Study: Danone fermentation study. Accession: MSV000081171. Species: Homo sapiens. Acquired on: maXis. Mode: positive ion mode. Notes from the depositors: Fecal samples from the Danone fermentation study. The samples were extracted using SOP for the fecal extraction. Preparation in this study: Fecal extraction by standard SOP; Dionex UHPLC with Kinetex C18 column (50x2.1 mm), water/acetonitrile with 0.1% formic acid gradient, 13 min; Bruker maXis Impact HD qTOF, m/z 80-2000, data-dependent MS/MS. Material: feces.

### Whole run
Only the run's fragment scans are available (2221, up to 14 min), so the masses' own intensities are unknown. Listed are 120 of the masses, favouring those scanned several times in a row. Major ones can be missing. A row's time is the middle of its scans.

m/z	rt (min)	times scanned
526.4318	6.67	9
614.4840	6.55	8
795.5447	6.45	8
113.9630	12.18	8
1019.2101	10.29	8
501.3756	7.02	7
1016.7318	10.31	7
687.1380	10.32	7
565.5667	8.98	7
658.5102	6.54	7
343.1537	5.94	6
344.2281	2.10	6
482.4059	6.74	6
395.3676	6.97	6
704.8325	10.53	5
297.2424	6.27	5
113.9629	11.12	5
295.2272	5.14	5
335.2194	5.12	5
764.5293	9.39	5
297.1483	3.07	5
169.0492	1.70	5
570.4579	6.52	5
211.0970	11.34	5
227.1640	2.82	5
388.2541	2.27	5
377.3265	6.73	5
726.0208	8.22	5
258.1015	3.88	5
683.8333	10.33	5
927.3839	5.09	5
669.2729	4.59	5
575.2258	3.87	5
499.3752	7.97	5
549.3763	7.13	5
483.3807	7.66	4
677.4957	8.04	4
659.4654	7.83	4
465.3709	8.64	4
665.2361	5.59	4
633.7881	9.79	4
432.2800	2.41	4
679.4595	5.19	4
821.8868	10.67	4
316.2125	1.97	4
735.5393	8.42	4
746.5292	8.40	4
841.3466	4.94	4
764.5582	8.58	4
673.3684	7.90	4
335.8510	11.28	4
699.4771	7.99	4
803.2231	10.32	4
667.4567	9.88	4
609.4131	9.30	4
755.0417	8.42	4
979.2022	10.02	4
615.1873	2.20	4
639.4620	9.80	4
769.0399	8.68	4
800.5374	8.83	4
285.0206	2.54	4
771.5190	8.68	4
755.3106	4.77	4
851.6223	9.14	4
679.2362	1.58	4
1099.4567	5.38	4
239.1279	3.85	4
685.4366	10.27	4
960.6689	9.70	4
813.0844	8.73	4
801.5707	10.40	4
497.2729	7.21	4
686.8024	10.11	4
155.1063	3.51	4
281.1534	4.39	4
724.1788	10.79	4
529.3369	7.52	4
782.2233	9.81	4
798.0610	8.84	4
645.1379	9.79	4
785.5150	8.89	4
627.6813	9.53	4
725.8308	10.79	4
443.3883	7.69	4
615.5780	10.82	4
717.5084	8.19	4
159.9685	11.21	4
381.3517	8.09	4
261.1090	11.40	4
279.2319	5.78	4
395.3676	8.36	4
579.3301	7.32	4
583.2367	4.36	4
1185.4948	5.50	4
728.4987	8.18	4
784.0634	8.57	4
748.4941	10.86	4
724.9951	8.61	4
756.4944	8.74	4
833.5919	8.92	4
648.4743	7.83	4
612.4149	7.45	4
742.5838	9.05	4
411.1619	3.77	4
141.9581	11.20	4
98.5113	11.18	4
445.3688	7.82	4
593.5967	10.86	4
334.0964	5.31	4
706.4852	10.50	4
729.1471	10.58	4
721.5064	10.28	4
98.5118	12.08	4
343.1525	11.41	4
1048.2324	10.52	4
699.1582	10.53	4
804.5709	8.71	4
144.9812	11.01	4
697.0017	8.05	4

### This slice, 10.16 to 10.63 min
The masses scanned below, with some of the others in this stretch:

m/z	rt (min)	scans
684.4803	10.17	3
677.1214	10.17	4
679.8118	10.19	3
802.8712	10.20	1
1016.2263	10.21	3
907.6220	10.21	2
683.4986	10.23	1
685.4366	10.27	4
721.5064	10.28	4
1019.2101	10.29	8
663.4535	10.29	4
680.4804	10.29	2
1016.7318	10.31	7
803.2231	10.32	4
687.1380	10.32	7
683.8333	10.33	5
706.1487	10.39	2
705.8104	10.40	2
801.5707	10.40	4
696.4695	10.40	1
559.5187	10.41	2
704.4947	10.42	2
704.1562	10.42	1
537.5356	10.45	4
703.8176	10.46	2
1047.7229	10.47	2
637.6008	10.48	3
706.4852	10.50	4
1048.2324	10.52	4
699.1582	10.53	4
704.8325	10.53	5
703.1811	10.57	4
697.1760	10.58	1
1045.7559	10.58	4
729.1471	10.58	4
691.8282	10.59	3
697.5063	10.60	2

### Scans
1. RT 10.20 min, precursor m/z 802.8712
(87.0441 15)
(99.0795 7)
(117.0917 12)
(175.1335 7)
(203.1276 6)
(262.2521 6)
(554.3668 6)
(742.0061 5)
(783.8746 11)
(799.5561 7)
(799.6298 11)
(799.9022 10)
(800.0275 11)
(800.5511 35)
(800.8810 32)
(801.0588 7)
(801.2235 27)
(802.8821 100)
Low-mass fragments fit 117.0917 C6H13O2+, 87.0441 C4H7O2+.

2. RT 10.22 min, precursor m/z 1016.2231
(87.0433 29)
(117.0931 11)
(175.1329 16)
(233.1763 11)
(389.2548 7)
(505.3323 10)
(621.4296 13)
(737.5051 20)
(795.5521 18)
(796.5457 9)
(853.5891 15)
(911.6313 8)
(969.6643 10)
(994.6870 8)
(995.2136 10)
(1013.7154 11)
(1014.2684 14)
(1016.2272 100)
Low-mass fragments fit 87.0433 C4H7O2+.

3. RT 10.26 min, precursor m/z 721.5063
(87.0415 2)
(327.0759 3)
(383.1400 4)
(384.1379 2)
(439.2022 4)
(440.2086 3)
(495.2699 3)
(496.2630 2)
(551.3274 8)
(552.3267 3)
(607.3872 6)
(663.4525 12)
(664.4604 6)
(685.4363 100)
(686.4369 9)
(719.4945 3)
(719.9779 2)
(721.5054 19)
Best ion formula, uncertain: C44H70N2O4P+. Another ion of the same compound would help confirm this. Much of the strong signal is not assigned to this ion.

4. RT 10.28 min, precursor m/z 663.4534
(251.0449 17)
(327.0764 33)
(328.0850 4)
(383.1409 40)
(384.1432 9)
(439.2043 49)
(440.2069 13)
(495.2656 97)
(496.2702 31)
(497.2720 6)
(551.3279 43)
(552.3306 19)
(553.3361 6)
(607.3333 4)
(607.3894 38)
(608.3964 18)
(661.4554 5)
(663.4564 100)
C42H63O4P, seen as [M+H]+. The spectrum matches Tris(2,4-di-tert-butylphenyl)phosphate, CC(C)(C)c1ccc(OP(=O)(Oc2ccc(C(C)(C)C)cc2C(C)(C)C)Oc2ccc(C(C)(C)C)cc2C(C)(C)C)c(C(C)(C)C)c1 (MSI level 2). Belongs to Organic acids and derivatives > Organic phosphoric acids and derivatives.
Fragment ions: 663.4564: precursor | 608.3964: C38H57O4P+• | 607.3894: C38H56O4P+ (C4H8 lost) | 551.3279: C34H48O4P+ | 495.2656: C30H40O4P+ | 439.2043: C26H32O4P+ | 383.1409: C22H24O4P+ | 327.0764: C18H16O4P+

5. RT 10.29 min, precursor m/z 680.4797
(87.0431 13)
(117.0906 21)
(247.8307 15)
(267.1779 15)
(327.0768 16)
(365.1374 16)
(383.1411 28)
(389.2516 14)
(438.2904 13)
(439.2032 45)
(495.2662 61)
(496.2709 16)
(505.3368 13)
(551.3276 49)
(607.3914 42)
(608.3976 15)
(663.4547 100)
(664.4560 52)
Comes out with scan 4, and together they fit one molecule, C42H63O4P, as [M+H]+ there and [M+NH4]+ here. [M+NH4]+ of C42H63O4P, probably Tris(2,4-di-tert-butylphenyl)phosphate, CC(C)(C)c1ccc(OP(=O)(Oc2ccc(C(C)(C)C)cc2C(C)(C)C)Oc2ccc(C(C)(C)C)cc2C(C)(C)C)c(C(C)(C)C)c1. Class: Organic phosphoric acids and derivatives.
Possible structures for C42H63O4P [M+NH4]+ (probability): 77% Tris(2,4-di-tert-butylphenyl)phosphate, CC(C)(C)c1ccc(OP(=O)(Oc2ccc(C(C)(C)C)cc2C(C)(C)C)Oc2ccc(C(C)(C)C)cc2C(C)(C)C)c(C(C)(C)C)c1 | 23% other
Fragment ions: 663.4547: C42H64O4P+ (NH3 lost) | 607.3914: C38H56O4P+ (C4H11N lost) | 551.3276: C34H48O4P+ | 495.2662: C30H40O4P+ | 439.2032: C26H32O4P+ | 383.1411: C22H24O4P+ | 327.0768: C18H16O4P+

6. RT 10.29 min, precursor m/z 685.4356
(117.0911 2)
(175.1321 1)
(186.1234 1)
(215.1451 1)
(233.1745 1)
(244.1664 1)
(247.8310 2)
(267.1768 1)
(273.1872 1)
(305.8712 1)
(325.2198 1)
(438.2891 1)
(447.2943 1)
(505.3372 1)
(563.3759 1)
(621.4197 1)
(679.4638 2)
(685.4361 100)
Elutes with scan 4, and the two masses fit one molecule, C42H63O4P, as [M+H]+ there and [M+Na]+ here. The ion is then C42H63NaO4P+.

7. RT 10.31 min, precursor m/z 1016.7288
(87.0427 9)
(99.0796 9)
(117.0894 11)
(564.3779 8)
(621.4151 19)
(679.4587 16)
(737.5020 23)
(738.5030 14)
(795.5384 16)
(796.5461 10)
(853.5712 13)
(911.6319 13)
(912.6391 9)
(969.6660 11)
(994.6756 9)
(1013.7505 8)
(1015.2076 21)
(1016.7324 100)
Unassigned.

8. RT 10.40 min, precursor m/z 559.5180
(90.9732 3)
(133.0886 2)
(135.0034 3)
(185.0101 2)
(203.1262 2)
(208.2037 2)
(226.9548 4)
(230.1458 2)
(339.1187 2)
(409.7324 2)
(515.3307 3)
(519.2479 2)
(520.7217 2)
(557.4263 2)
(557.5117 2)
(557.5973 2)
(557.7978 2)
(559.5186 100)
Composition C34H68N2NaO2+; not identified further. Another ion of the same compound would help confirm this.

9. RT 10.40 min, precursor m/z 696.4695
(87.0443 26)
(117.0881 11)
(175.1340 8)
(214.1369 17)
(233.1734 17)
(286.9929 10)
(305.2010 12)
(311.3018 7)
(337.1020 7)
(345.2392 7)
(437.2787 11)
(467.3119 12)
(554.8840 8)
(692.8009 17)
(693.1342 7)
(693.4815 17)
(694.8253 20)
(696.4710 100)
Low-mass fragments fit 87.0443 C4H7O2+.

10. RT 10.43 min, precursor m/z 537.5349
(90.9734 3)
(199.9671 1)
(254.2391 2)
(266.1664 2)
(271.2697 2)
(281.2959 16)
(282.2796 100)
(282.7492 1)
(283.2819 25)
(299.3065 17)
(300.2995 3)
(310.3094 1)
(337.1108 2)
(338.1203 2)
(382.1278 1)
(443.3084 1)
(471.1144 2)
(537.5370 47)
[M+H]+ of C34H68N2O2; a weak lead is N-[2-(hexadecanoylamino)ethyl]hexadecanamide, CCCCCCCCCCCCCCCC(=O)NCCNC(=O)CCCCCCCCCCCCCCC or something close to it. A better scan would help confirm this.
Fragment ions: 537.5370: precursor | 299.3065: C18H39N2O+ | 282.2796: C18H36NO+ | 281.2959: C18H37N2+

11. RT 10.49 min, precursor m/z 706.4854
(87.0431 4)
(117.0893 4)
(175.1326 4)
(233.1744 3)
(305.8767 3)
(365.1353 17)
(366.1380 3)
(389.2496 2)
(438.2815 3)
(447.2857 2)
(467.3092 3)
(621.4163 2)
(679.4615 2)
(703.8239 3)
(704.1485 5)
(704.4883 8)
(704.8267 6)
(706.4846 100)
Low-mass fragments fit 87.0431 C4H7O2+.

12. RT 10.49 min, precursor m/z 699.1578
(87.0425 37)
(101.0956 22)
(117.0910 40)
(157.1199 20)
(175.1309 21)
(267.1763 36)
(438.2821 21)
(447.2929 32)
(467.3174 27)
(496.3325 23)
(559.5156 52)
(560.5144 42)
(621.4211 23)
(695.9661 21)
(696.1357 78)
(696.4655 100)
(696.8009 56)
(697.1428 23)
Low-mass fragments fit 117.0910 C6H13O2+.

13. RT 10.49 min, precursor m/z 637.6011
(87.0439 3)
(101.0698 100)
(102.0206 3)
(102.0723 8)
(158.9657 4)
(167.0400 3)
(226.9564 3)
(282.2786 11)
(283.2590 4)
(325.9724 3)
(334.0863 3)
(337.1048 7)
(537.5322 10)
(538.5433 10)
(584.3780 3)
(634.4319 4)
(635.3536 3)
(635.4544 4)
Reads as inorganic or metal-containing ion. A better scan would help confirm this.

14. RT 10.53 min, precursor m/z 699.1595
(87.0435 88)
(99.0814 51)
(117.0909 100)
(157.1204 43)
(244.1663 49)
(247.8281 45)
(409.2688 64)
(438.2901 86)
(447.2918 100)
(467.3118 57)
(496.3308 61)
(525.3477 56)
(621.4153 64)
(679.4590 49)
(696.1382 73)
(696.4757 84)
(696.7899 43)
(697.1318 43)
Low-mass fragments fit 87.0435 C4H7O2+.

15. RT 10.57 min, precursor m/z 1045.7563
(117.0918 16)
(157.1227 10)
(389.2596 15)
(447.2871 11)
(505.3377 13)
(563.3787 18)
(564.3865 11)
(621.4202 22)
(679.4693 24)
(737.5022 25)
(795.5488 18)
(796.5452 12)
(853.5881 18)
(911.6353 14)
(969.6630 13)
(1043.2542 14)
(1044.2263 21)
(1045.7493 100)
Low-mass fragments fit 157.1227 C9H17O2+, 117.0918 C6H13O2+.

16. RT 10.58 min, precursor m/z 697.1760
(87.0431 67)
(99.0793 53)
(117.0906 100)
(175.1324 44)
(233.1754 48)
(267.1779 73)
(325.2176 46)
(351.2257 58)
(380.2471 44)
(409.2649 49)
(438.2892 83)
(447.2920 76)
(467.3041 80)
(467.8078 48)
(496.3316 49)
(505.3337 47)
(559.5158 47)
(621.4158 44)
Low-mass fragments fit 87.0431 C4H7O2+.

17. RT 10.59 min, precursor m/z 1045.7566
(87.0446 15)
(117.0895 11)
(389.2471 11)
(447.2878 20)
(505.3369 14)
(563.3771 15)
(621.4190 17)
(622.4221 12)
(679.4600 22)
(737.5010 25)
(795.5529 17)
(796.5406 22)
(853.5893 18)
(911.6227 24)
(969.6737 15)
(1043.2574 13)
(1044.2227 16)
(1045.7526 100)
Low-mass fragments fit 87.0446 C4H7O2+.

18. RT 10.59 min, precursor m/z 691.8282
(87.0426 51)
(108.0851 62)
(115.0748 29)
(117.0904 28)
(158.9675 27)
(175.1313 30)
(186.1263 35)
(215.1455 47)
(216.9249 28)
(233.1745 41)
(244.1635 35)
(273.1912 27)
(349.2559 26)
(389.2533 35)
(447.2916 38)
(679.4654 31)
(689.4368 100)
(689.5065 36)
No annotation.

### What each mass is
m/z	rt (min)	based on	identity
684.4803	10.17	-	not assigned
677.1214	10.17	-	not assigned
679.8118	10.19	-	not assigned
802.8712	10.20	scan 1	not assigned
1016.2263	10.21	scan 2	not assigned
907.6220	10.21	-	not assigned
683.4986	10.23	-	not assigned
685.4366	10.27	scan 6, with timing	probably [M+Na]+ of the molecule that gives 663.4535 (putatively Tris(2,4-di-tert-butylphenyl)phosphate), usually a lab contaminant
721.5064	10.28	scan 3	tentatively C44H70N2O4P+ (the spectrum may be mixed)
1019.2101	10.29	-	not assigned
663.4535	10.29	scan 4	putatively Tris(2,4-di-tert-butylphenyl)phosphate, C42H63O4P [M+H]+, usually a lab contaminant
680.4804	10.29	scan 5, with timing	probably [M+NH4]+ of the molecule that gives 663.4535 (putatively Tris(2,4-di-tert-butylphenyl)phosphate), usually a lab contaminant
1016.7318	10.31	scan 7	not assigned
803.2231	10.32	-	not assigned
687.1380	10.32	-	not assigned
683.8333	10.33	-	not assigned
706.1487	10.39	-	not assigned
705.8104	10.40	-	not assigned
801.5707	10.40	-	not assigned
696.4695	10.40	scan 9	not assigned
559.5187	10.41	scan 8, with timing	probably [M+Na]+ of the molecule that gives 537.5356 (tentatively N-[2-(hexadecanoylamino)ethyl]hexadecanamide or an isomer), usually a lab contaminant
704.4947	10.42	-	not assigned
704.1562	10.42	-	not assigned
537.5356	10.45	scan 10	tentatively N-[2-(hexadecanoylamino)ethyl]hexadecanamide or an isomer, C34H68N2O2 [M+H]+, usually a lab contaminant
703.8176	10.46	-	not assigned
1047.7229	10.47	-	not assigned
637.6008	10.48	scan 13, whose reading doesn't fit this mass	not assigned
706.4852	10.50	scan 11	not assigned
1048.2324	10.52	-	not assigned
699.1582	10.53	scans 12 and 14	not assigned
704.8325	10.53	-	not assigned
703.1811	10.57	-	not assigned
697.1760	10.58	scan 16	not assigned
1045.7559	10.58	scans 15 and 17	not assigned
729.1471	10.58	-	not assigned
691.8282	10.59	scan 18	not assigned
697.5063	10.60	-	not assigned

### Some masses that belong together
- At 10.29 min, 3 masses probably come from one molecule, putatively Tris(2,4-di-tert-butylphenyl)phosphate (C42H63O4P), usually a lab contaminant: 663.4535 [M+H]+, 685.4366 [M+Na]+ and 680.4804 [M+NH4]+.
- At 10.45 min, 2 masses probably come from one molecule, tentatively N-[2-(hexadecanoylamino)ethyl]hexadecanamide or an isomer (C34H68N2O2), usually a lab contaminant: 537.5356 [M+H]+ and 559.5187 [M+Na]+.